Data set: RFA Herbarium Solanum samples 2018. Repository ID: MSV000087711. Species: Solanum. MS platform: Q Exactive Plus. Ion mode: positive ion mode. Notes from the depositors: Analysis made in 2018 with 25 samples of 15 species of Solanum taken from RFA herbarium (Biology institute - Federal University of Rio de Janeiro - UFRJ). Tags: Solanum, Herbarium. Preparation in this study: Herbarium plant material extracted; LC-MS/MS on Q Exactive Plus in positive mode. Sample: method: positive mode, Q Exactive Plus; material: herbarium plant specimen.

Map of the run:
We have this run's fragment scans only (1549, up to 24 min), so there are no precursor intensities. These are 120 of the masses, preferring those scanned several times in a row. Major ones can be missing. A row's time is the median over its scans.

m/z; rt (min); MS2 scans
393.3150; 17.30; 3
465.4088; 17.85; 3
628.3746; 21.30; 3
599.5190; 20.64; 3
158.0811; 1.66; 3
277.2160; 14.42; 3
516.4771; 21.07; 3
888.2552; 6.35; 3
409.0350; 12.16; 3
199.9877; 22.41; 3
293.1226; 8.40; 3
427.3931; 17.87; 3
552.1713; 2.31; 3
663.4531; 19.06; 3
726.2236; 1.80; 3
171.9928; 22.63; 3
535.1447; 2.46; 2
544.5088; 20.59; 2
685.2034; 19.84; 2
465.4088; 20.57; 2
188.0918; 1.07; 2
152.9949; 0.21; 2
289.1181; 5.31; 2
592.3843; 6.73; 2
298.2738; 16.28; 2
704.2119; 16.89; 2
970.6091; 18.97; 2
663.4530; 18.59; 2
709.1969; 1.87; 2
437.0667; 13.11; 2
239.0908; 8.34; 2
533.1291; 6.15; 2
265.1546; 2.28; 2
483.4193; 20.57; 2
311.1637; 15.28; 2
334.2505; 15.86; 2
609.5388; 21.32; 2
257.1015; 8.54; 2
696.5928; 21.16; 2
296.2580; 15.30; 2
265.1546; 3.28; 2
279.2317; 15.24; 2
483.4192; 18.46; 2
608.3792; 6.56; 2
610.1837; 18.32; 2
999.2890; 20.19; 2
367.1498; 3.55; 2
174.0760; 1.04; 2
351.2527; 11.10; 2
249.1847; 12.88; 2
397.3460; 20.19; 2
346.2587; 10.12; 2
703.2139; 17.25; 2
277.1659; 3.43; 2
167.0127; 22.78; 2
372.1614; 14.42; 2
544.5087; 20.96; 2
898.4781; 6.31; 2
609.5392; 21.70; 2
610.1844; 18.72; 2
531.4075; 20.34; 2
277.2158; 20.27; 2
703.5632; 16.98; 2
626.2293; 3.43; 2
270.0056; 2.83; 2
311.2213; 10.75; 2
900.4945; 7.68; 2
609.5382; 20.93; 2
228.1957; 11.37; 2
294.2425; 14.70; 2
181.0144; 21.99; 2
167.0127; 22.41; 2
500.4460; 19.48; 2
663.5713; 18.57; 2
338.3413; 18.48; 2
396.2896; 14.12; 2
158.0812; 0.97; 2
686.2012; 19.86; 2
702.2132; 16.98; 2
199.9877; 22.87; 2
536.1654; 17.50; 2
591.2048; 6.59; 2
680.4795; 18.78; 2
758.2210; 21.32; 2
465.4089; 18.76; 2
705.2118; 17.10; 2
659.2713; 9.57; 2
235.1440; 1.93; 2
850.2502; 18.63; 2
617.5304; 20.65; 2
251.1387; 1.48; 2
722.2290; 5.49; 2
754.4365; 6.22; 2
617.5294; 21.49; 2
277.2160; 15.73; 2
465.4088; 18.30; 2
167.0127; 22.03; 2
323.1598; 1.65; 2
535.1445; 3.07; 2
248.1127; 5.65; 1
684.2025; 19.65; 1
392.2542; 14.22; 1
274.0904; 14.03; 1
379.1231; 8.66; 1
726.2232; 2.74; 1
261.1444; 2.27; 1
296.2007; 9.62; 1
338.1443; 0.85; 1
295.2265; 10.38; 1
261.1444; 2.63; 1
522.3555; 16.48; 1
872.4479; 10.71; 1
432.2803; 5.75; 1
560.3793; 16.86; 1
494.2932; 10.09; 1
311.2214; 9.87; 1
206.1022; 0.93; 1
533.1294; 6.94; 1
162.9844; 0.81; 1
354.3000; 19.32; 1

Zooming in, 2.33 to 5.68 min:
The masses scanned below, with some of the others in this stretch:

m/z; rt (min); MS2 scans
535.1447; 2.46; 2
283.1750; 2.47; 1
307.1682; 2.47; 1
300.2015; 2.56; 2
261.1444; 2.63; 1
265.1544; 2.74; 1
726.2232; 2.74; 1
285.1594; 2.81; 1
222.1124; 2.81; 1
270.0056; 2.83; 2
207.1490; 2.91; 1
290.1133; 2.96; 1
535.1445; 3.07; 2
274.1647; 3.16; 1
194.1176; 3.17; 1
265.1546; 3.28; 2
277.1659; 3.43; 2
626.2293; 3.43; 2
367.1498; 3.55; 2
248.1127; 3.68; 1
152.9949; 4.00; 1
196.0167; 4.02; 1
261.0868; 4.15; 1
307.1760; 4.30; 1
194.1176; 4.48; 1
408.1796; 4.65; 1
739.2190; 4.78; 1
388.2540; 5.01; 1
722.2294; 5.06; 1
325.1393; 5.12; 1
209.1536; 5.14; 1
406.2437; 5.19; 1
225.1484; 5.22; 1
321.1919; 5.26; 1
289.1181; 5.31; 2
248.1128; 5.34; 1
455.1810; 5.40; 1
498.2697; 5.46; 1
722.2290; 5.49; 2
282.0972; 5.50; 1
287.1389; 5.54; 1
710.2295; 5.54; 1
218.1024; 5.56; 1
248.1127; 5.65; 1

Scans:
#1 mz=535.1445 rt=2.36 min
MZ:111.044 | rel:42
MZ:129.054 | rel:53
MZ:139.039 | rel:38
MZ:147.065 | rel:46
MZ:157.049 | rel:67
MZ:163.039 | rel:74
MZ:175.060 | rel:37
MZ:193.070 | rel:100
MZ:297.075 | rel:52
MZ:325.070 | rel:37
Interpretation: Likely formula C25H26O13 ([M+H]+, ion C25H27O13+).
Peak assignments:
  111.044: C6H7O2+
  129.054: C6H9O3+
  139.039: C7H7O3+
  147.065: C6H11O4+
  157.049: C7H9O4+
  163.039: C9H7O3+
  175.060: C7H11O5+
  193.070: C7H13O6+
  297.075: C17H13O5+
  325.070: C18H13O6+

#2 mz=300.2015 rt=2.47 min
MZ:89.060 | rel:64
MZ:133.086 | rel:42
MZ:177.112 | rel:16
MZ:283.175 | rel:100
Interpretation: [M+NH4]+ of C12H26O7: Hexaethylene glycol, OCCOCCOCCOCCOCCOCCO. Class: Organooxygen compounds.
Structure candidates for C12H26O7 [M+NH4]+, most likely first:
  Hexaethylene glycol, OCCOCCOCCOCCOCCOCCO (94%)
  none of these (6%)
Peak assignments:
  89.060: C4H9O2+
  133.086: C6H13O3+
  283.175: C12H27O7+ (loss of NH3)

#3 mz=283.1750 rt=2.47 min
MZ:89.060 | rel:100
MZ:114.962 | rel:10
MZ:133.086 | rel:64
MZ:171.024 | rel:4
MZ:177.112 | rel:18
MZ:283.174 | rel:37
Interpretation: Putatively Hexaethylene glycol (C12H26O7, [M+H]+): OCCOCCOCCOCCOCCOCCO Isomers are not excluded. Compound class: Organooxygen compounds.
Peak assignments:
  89.060: C4H9O2+ (loss of C8H18O5)
  133.086: C6H13O3+ (loss of C6H14O4)
  177.112: C8H17O4+ (loss of C4H10O3)
  283.174: C12H27O7+ (precursor)

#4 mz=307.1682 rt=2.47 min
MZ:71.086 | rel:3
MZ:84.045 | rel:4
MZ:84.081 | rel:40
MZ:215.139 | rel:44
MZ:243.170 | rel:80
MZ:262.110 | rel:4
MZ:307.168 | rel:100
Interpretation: Candidate ion formulas, none certain: C13H27N2O4S+ 0.82. The first would be C13H26N2O4S as [M+H]+. If C13H27N2O4S+: fragment formulas: 262.110 C11H20NO4S+, 243.170 C12H23N2O3+, 215.139 C10H19N2O3+, 84.081 C5H10N+, 84.045 C4H6NO+, 71.086 C5H11+.

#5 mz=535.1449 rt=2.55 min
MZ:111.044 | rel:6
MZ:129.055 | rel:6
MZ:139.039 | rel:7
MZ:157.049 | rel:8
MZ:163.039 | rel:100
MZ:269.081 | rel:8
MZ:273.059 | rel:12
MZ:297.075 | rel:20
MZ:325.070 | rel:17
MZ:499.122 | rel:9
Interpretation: Likely formula C25H26O13 ([M+H]+, ion C25H27O13+).
Peak assignments:
  111.044: C6H7O2+
  129.055: C6H9O3+
  139.039: C7H7O3+
  157.049: C7H9O4+
  163.039: C9H7O3+
  269.081: C16H13O4+
  297.075: C17H13O5+
  325.070: C18H13O6+
  499.122: C25H23O11+ (loss of 2 H2O)

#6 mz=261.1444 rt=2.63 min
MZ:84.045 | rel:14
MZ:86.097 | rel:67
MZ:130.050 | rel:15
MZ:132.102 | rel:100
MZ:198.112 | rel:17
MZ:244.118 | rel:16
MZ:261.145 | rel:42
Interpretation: [M+H]+, C11H20N2O5, CC(C)CC(N=C(O)CCC(N)C(=O)O)C(=O)O, gamma-Glutamylleucine [level 2] No standard was run, so an isomer is possible. Class: Organic acids and derivatives / Carboxylic acids and derivatives.
Peak assignments:
  84.045: C4H6NO+ (loss of C7H15NO4)
  86.097: C5H12N+ (loss of C6H9NO5)
  130.050: C5H8NO3+ (loss of C6H13NO2)
  132.102: C6H14NO2+ (loss of C5H7NO3)
  198.112: C10H16NO3+ (loss of CH5NO2)
  244.118: C11H18NO5+ (loss of NH3)
  261.145: C11H21N2O5+ (precursor)

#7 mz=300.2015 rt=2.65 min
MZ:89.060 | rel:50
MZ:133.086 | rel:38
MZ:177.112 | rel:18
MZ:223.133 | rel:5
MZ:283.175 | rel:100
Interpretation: [M+NH4]+ of C12H26O7: Hexaethylene glycol, OCCOCCOCCOCCOCCOCCO. Class: Organooxygen compounds.
Structure candidates for C12H26O7 [M+NH4]+, most likely first:
  Hexaethylene glycol, OCCOCCOCCOCCOCCOCCO (92%)
  none of these (8%)
Peak assignments:
  89.060: C4H9O2+
  133.086: C6H13O3+
  283.175: C12H27O7+ (loss of NH3)

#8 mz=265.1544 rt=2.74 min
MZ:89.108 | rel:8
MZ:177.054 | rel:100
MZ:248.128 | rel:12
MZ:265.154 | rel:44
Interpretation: Level 2: Feruloylputrescine | C14H20N2O3 | [M+H]+ | COc1cc(C=CC(=O)NCCCCN)ccc1O Isomers are not excluded. Belongs to Phenylpropanoids and polyketides > Cinnamic acids and derivatives.
Peak assignments:
  89.108: C4H13N2+ (loss of C10H8O3)
  177.054: C10H9O3+ feruloyl acylium
  248.128: C14H18NO3+ (loss of NH3)
  265.154: C14H21N2O3+ (precursor)

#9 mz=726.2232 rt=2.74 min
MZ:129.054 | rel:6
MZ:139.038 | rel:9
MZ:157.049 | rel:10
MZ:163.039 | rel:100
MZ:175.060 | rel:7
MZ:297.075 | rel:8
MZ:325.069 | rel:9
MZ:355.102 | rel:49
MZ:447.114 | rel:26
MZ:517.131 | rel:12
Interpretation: Likely formula C32H36O18 ([M+NH4]+, ion C32H40NO18+).
Peak assignments:
  129.054: C6H9O3+
  139.038: C7H7O3+
  157.049: C7H9O4+
  163.039: C9H7O3+
  175.060: C7H11O5+
  297.075: C17H13O5+
  355.102: C16H19O9+
  447.114: C18H23O13+

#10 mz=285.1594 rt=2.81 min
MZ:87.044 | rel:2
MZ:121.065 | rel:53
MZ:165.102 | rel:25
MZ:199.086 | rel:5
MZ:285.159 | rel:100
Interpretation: Likely formula C17H20N2O2 ([M+H]+, ion C17H21N2O2+).
Peak assignments:
  87.044: C4H7O2+ (loss of C13H14N2)
  121.065: C8H9O+ (loss of C9H12N2O)
  165.102: C9H13N2O+ (loss of C8H8O)
  199.086: C12H11N2O+ (loss of C5H10O)
  285.159: C17H21N2O2+ (precursor)

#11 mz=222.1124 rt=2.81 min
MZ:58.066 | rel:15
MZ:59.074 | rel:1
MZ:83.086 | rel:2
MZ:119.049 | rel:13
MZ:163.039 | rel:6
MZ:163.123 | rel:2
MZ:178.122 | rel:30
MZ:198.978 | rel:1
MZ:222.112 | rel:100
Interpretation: Composition C12H16NO3+; not identified further.
Structure candidates for C12H16NO3 [M]+, most likely first:
  C[N+](C)(C)CC(=O)c1ccc(C(=O)O)cc1 (in silico) (9%)
  C[N+](C)(C)C(C(=O)O)C(=O)c1ccccc1 (in silico) (7%)
  none of these (84%)
Peak assignments:
  58.066: C3H8N+ (loss of C9H8O3)
  83.086: C6H11+ (loss of C6H5NO3)
  119.049: C8H7O+ (loss of C4H9NO2)
  163.039: C9H7O3+ (loss of C3H9N)
  178.122: C11H16NO+ (loss of CO2)
  222.112: C12H16NO3+ (precursor)

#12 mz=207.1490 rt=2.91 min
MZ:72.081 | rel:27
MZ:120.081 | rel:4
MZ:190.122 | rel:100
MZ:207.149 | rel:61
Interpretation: Likely formula C12H18N2O ([M+H]+, ion C12H19N2O+). Class: Benzene and substituted derivatives.
Structure candidates for C12H18N2O [M+H]+, most likely first:
  N-(4-aminobutyl)-2-phenylacetamide, NCCCCNC(=O)Cc1ccccc1 (in silico) (22%)
  none of these (78%)
Peak assignments:
  72.081: C4H10N+ (loss of C8H9NO)
  120.081: C8H10N+ (loss of C4H9NO)
  190.122: C12H16NO+ (loss of NH3)
  207.149: C12H19N2O+ (precursor)

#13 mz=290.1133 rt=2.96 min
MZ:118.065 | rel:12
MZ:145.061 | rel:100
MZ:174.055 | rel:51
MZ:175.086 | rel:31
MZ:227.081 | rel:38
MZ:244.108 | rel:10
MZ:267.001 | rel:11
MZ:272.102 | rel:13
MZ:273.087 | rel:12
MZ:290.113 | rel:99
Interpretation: Likely formula C14H15N3O4 ([M+H]+, ion C14H16N3O4+). Class: Carboxylic acids and derivatives.
Peak assignments:
  118.065: C8H8N+ (loss of C6H8N2O4)
  145.061: C5H9N2O3+ (loss of C9H7NO)
  174.055: C10H8NO2+ (loss of C4H8N2O2)
  175.086: C10H11N2O+ (loss of C4H5NO3)
  227.081: C13H11N2O2+ (loss of CH5NO2)
  244.108: C13H14N3O2+ (loss of CH2O2)
  272.102: C14H14N3O3+ (loss of H2O)
  273.087: C14H13N2O4+ (loss of NH3)
  290.113: C14H16N3O4+ (precursor)

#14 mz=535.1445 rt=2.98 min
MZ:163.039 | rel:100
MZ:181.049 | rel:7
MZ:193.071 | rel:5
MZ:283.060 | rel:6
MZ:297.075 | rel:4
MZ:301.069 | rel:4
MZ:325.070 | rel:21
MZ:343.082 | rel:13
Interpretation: Likely formula C25H26O13 ([M+H]+, ion C25H27O13+).
Peak assignments:
  163.039: C9H7O3+
  181.049: C9H9O4+
  193.071: C7H13O6+
  283.060: C16H11O5+
  297.075: C17H13O5+
  325.070: C18H13O6+
  343.082: C18H15O7+ (loss of C7H12O6)

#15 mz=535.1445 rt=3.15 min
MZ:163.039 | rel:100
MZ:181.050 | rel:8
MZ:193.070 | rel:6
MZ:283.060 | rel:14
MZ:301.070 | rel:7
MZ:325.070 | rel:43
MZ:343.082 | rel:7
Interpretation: Likely formula C25H26O13 ([M+H]+, ion C25H27O13+).
Peak assignments:
  163.039: C9H7O3+
  181.050: C9H9O4+
  193.070: C7H13O6+
  283.060: C16H11O5+
  301.070: C16H13O6+
  325.070: C18H13O6+
  343.082: C18H15O7+ (loss of C7H12O6)

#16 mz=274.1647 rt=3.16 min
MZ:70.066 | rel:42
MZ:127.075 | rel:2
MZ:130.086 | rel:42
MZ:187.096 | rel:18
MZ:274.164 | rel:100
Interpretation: Likely formula C13H23NO5 ([M+H]+, ion C13H24NO5+). Class: Carboxylic acids and derivatives.
Peak assignments:
  70.066: C4H8N+
  127.075: C7H11O2+ (loss of C6H13NO3)
  130.086: C6H12NO2+ (loss of C7H12O3)
  187.096: C9H15O4+ (loss of C4H9NO)
  274.164: C13H24NO5+ (precursor)

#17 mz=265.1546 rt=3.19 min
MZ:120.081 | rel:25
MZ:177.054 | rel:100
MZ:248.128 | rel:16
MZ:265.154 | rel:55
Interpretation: [M+H]+, C14H20N2O3, COc1cc(C=CC(=O)NCCCCN)ccc1O, Feruloylputrescine [level 2]. Class: Phenylpropanoids and polyketides > Cinnamic acids and derivatives.
Peak assignments:
  177.054: C10H9O3+ feruloyl acylium
  248.128: C14H18NO3+ (loss of NH3)
  265.154: C14H21N2O3+ (precursor)

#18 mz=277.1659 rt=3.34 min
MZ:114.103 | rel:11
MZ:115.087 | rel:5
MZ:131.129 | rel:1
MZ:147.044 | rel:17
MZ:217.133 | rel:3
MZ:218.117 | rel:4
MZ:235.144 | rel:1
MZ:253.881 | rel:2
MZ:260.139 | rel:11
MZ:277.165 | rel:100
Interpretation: C14H20N4O2, [M+H]+: Coumaroyl agmatine or an isomer (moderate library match). NC(N)=NCCCCNC(=O)C=Cc1ccc(O)cc1. Belongs to Phenylpropanoids and polyketides > Cinnamic acids and derivatives.
Peak assignments:
  114.103: C5H12N3+ (loss of C9H9NO2)
  115.087: C5H11N2O+ (loss of C9H10N2O)
  131.129: C5H15N4+ (loss of C9H6O2)
  147.044: C9H7O2+ (loss of C5H14N4)
  217.133: C13H17N2O+ (loss of CH4N2O)
  218.117: C13H16NO2+ (loss of CH5N3)
  235.144: C13H19N2O2+ (loss of CH2N2)
  260.139: C14H18N3O2+ (loss of NH3)
  277.165: C14H21N4O2+ (precursor)

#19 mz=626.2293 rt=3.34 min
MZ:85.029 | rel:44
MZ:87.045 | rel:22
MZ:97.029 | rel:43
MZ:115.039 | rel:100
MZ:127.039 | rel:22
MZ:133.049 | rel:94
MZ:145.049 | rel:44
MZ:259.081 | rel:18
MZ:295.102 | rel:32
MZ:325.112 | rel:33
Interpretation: Likely formula C25H36O17 ([M+NH4]+, ion C25H40NO17+).
Peak assignments:
  85.029: C4H5O2+
  87.045: C4H7O2+
  97.029: C5H5O2+
  115.039: C5H7O3+
  127.039: C6H7O3+
  133.049: C5H9O4+
  145.049: C6H9O4+
  259.081: C11H15O7+
  295.102: C11H19O9+
  325.112: C12H21O10+

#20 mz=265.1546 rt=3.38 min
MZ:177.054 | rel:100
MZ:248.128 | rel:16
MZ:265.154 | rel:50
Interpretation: [M+H]+, C14H20N2O3, COc1cc(C=CC(=O)NCCCCN)ccc1O, Feruloylputrescine [level 2] No standard was run, so an isomer is possible. Class: Phenylpropanoids and polyketides / Cinnamic acids and derivatives.
Peak assignments:
  177.054: C10H9O3+ feruloyl acylium
  248.128: C14H18NO3+ (loss of NH3)
  265.154: C14H21N2O3+ (precursor)

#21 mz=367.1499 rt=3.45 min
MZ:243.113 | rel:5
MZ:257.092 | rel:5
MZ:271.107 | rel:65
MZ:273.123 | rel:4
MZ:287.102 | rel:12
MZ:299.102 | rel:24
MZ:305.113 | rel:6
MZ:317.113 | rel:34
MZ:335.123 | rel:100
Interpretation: Likely formula C17H22N2O7 ([M+H]+, ion C17H23N2O7+).
Peak assignments:
  243.113: C14H15N2O2+ (loss of C3H8O5)
  257.092: C14H13N2O3+
  271.107: C15H15N2O3+
  273.123: C15H17N2O3+ (loss of C2H6O4)
  287.102: C15H15N2O4+
  299.102: C16H15N2O4+
  305.113: C15H17N2O5+ (loss of C2H6O2)
  317.113: C16H17N2O5+
  335.123: C16H19N2O6+ (loss of CH4O)

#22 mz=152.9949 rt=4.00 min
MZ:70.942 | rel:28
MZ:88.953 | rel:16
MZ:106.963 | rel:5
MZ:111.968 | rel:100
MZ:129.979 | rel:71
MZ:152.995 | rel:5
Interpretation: Reads as inorganic or metal-containing ion.

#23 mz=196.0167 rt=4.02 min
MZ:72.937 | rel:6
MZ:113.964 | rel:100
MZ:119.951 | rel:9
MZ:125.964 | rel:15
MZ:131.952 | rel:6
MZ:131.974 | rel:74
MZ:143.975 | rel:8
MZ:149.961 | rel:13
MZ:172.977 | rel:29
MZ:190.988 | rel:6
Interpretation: Reads as inorganic or metal-containing ion.

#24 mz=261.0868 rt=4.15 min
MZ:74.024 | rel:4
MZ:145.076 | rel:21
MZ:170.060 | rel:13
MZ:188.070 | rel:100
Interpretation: [M+H]+ of C13H12N2O4, probably O=C(O)C1Cc2c([nH]c3ccccc23)C(C(=O)O)N1.
Structure candidates for C13H12N2O4 [M+H]+, most likely first:
  O=C(O)C1Cc2c([nH]c3ccccc23)C(C(=O)O)N1 (73%)
  none of these (27%)
Peak assignments:
  74.024: C2H4NO2+ (loss of C11H9NO2)
  145.076: C9H9N2+ (loss of C4H4O4)
  170.060: C11H8NO+ (loss of C2H5NO3)
  188.070: C11H10NO2+ (loss of C2H3NO2)

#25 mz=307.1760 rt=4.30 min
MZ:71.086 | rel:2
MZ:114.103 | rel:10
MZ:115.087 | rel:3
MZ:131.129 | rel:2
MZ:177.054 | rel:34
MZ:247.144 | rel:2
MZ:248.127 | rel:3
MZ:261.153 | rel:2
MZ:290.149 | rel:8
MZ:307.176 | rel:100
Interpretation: Likely formula C15H22N4O3 ([M+H]+, ion C15H23N4O3+). Class: Cinnamic acids and derivatives.
Peak assignments:
  71.086: C5H11+
  114.103: C5H12N3+ (loss of C10H11NO3)
  115.087: C5H11N2O+ (loss of C10H12N2O2)
  131.129: C5H15N4+ (loss of C10H8O3)
  177.054: C10H9O3+ (loss of C5H14N4)
  247.144: C14H19N2O2+ (loss of CH4N2O)
  248.127: C14H18NO3+ (loss of CH5N3)
  290.149: C15H20N3O3+ (loss of NH3)
  307.176: C15H23N4O3+ (precursor)

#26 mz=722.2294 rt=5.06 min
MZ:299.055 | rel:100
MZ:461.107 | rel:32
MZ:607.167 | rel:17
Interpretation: Composition C33H40NO17+; not identified further. Class: Flavonoids.
Peak assignments:
  299.055: C16H11O6+
  461.107: C22H21O11+
  607.167: C28H31O15+ (loss of C5H9NO2)

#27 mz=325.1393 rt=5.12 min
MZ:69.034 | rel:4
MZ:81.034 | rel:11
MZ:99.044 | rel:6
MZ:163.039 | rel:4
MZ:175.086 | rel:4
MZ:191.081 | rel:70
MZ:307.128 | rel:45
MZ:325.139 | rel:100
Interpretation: [M+H]+ of C15H20N2O6, probably Quinoxalinedione + 2Methyl +, Cc1cc2[nH]c(=O)c(=O)n(CC(O)C(O)C(O)CO)c2cc1C. Class: Diazanaphthalenes.
Structure candidates for C15H20N2O6 [M+H]+, most likely first:
  Quinoxalinedione + 2Methyl +, Cc1cc2[nH]c(=O)c(=O)n(CC(O)C(O)C(O)CO)c2cc1C (84%)
  none of these (16%)
Peak assignments:
  69.034: C4H5O+
  81.034: C5H5O+
  99.044: C5H7O2+
  163.039: C9H7O3+ (loss of C6H14N2O3)
  175.086: C10H11N2O+ (loss of C5H10O5)
  191.081: C10H11N2O2+ (loss of C5H10O4)
  307.128: C15H19N2O5+ (loss of H2O)
  325.139: C15H21N2O6+ (precursor)

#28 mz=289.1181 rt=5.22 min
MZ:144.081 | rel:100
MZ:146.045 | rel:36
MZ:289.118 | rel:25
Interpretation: Likely formula C15H16N2O4 ([M+H]+, ion C15H17N2O4+). Class: Indoles and derivatives.
Structure candidates for C15H16N2O4 [M+H]+, most likely first:
  O=C(O)CC(C(=O)O)N1CCc2c([nH]c3ccccc23)C1 (in silico) (8%)
  O=C(O)CCN1Cc2[nH]c3ccccc3c2CC1C(=O)O (in silico) (7%)
  none of these (85%)
Peak assignments:
  144.081: C10H10N+ (loss of C5H7NO4)
  146.045: C5H8NO4+ (loss of C10H9N)
  289.118: C15H17N2O4+ (precursor)

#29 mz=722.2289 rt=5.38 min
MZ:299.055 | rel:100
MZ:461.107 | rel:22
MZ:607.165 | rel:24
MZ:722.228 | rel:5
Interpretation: Composition C33H40NO17+; not identified further. Class: Flavonoids.
Peak assignments:
  299.055: C16H11O6+
  461.107: C22H21O11+
  607.165: C28H31O15+ (loss of C5H9NO2)
  722.228: C33H40NO17+ (precursor)

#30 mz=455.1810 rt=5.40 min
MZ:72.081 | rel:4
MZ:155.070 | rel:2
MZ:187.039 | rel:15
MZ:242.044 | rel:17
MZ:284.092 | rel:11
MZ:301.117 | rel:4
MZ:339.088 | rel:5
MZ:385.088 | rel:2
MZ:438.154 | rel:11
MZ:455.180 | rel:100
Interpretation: Likely formula C24H26N2O7 ([M+H]+, ion C24H27N2O7+).
Structure candidates for C24H26N2O7 [M+H]+, most likely first:
  COc1cc(C2c3c(c4ccccc4oc3=O)OC2C(=O)NCCCCN)cc(OC)c1O (in silico) (20%)
  none of these (80%)
Peak assignments:
  72.081: C4H10N+
  155.070: C8H11O3+
  187.039: C11H7O3+
  242.044: C13H8NO4+
  284.092: C16H14NO4+ (loss of C8H13NO3)
  301.117: C16H17N2O4+ (loss of C8H10O3)
  438.154: C24H24NO7+ (loss of NH3)
  455.180: C24H27N2O7+ (precursor)

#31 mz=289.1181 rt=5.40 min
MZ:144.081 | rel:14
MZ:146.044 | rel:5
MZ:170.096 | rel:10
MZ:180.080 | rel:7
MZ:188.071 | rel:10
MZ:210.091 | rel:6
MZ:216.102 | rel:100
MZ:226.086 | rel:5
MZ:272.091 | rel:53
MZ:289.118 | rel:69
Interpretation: Tentatively O=C(O)CCC1NC(C(=O)O)Cc2c1[nH]c1ccccc21 (C15H16N2O4, [M+H]+). Class: Harmala alkaloids.
Structure candidates for C15H16N2O4 [M+H]+, most likely first:
  O=C(O)CCC1NC(C(=O)O)Cc2c1[nH]c1ccccc21 (58%)
  O=C(O)CCC1(C(=O)O)NCCc2c1[nH]c1ccccc21 (4%)
  none of these (38%)
Peak assignments:
  144.081: C10H10N+ (loss of C5H7NO4)
  146.044: C5H8NO4+ (loss of C10H9N)
  170.096: C12H12N+ (loss of C3H5NO4)
  180.080: C13H10N+ (loss of C2H7NO4)
  188.071: C11H10NO2+ (loss of C4H7NO2)
  210.091: C14H12NO+ (loss of CH5NO3)
  216.102: C13H14NO2+ (loss of C2H3NO2)
  226.086: C14H12NO2+ (loss of CH5NO2)
  272.091: C15H14NO4+ (loss of NH3)
  289.118: C15H17N2O4+ (precursor)

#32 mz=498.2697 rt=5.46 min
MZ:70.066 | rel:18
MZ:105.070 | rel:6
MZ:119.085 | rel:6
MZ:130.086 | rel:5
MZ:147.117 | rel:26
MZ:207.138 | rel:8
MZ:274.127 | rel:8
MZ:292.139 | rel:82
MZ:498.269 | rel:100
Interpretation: Fragments with one fitting formula: 147.117 C11H15+, 130.086 C6H12NO2+, 119.085 C9H11+, 105.070 C8H9+.

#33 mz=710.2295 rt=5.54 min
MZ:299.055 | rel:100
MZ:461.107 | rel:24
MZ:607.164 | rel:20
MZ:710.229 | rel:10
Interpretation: Candidate ion formulas, none certain: C32H40NO17+ 0.53. If C32H40NO17+: fragments: 607.164 C28H31O15+, 461.107 C22H21O11+, 299.055 C16H11O6+.

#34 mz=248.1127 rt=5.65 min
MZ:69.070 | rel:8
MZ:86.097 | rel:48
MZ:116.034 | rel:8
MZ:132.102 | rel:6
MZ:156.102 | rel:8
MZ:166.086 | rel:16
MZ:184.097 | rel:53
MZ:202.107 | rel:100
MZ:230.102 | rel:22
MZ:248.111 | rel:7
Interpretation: Level 3: related to the [M+H]+ ion of 2-(3-carboxypropanoylamino)-3-methylpentanoic acid, CCC(C)C(N=C(O)CCC(=O)O)C(=O)O, with +O (+15.9949 Da). (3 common, 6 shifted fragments) Ion C10H18NO6+, neutral C10H17NO6. Suggests an extra oxygen (hydroxylated or oxidized form). The scaffold is a hypothesis.
Peak assignments:
  69.070: C5H9+ (loss of C5H9NO6)
  86.097: C5H12N+ (loss of C5H6O6)
  116.034: C4H6NO3+ (loss of C6H12O3)
  132.102: C6H14NO2+ (loss of C4H4O4)
  184.097: C9H14NO3+ (loss of CH2O2 + H2O)
  202.107: C9H16NO4+ (loss of CH2O2)
  230.102: C10H16NO5+ (loss of H2O)
  248.111: C10H18NO6+ (precursor)

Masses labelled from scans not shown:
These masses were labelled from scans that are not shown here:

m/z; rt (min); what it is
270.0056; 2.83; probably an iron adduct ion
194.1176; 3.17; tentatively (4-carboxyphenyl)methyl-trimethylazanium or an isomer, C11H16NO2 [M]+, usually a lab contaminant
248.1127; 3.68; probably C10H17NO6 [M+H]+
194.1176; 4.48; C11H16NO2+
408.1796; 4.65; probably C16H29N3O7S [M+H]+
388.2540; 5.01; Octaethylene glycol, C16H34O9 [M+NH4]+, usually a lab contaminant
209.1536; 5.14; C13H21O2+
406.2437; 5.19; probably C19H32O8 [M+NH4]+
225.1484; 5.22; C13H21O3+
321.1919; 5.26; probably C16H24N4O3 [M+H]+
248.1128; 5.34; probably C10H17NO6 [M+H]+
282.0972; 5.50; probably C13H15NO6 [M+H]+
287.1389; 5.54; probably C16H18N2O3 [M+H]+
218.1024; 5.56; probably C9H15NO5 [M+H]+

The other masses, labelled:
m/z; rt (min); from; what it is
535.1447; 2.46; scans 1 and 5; probably C25H26O13 [M+H]+
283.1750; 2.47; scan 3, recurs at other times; putatively Hexaethylene glycol, C12H26O7 [M+H]+, usually a lab contaminant (perhaps background, or a peak's tail)
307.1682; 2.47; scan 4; unknown
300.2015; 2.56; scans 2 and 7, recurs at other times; Hexaethylene glycol, C12H26O7 [M+NH4]+, usually a lab contaminant (perhaps background, or a peak's tail)
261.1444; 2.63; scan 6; putatively gamma-Glutamylleucine or an isomer, C11H20N2O5 [M+H]+
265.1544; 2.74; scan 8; putatively Feruloylputrescine, C14H20N2O3 [M+H]+
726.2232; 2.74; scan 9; probably C32H36O18 [M+NH4]+
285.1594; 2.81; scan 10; probably C17H20N2O2 [M+H]+
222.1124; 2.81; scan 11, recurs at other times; C12H16NO3+ (perhaps background, or a peak's tail)
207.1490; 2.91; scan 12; probably C12H18N2O [M+H]+
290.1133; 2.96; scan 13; probably C14H15N3O4 [M+H]+
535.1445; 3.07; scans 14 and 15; probably C25H26O13 [M+H]+
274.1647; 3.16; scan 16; probably C13H23NO5 [M+H]+
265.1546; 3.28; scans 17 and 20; putatively Feruloylputrescine, C14H20N2O3 [M+H]+
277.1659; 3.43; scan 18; tentatively Coumaroyl agmatine or an isomer, C14H20N4O2 [M+H]+
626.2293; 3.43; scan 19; probably C25H36O17 [M+NH4]+
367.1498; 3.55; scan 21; probably C17H22N2O7 [M+H]+
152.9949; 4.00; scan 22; probably an inorganic or metal-containing ion
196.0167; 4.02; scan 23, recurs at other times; probably an inorganic or metal-containing ion (perhaps background, or a peak's tail)
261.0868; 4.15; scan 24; likely O=C(O)C1Cc2c([nH]c3ccccc23)C(C(=O)O)N1, C13H12N2O4 [M+H]+
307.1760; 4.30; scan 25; probably C15H22N4O3 [M+H]+
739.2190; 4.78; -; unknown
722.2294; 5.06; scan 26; C33H40NO17+
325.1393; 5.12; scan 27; likely Quinoxalinedione + 2Methyl +, C15H20N2O6 [M+H]+
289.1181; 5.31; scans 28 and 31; tentatively O=C(O)CCC1NC(C(=O)O)Cc2c1[nH]c1ccccc21, C15H16N2O4 [M+H]+
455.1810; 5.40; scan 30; probably C24H26N2O7 [M+H]+
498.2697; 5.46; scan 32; unknown
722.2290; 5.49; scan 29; C33H40NO17+
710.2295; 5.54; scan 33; unknown
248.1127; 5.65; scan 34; probably C10H17NO6 [M+H]+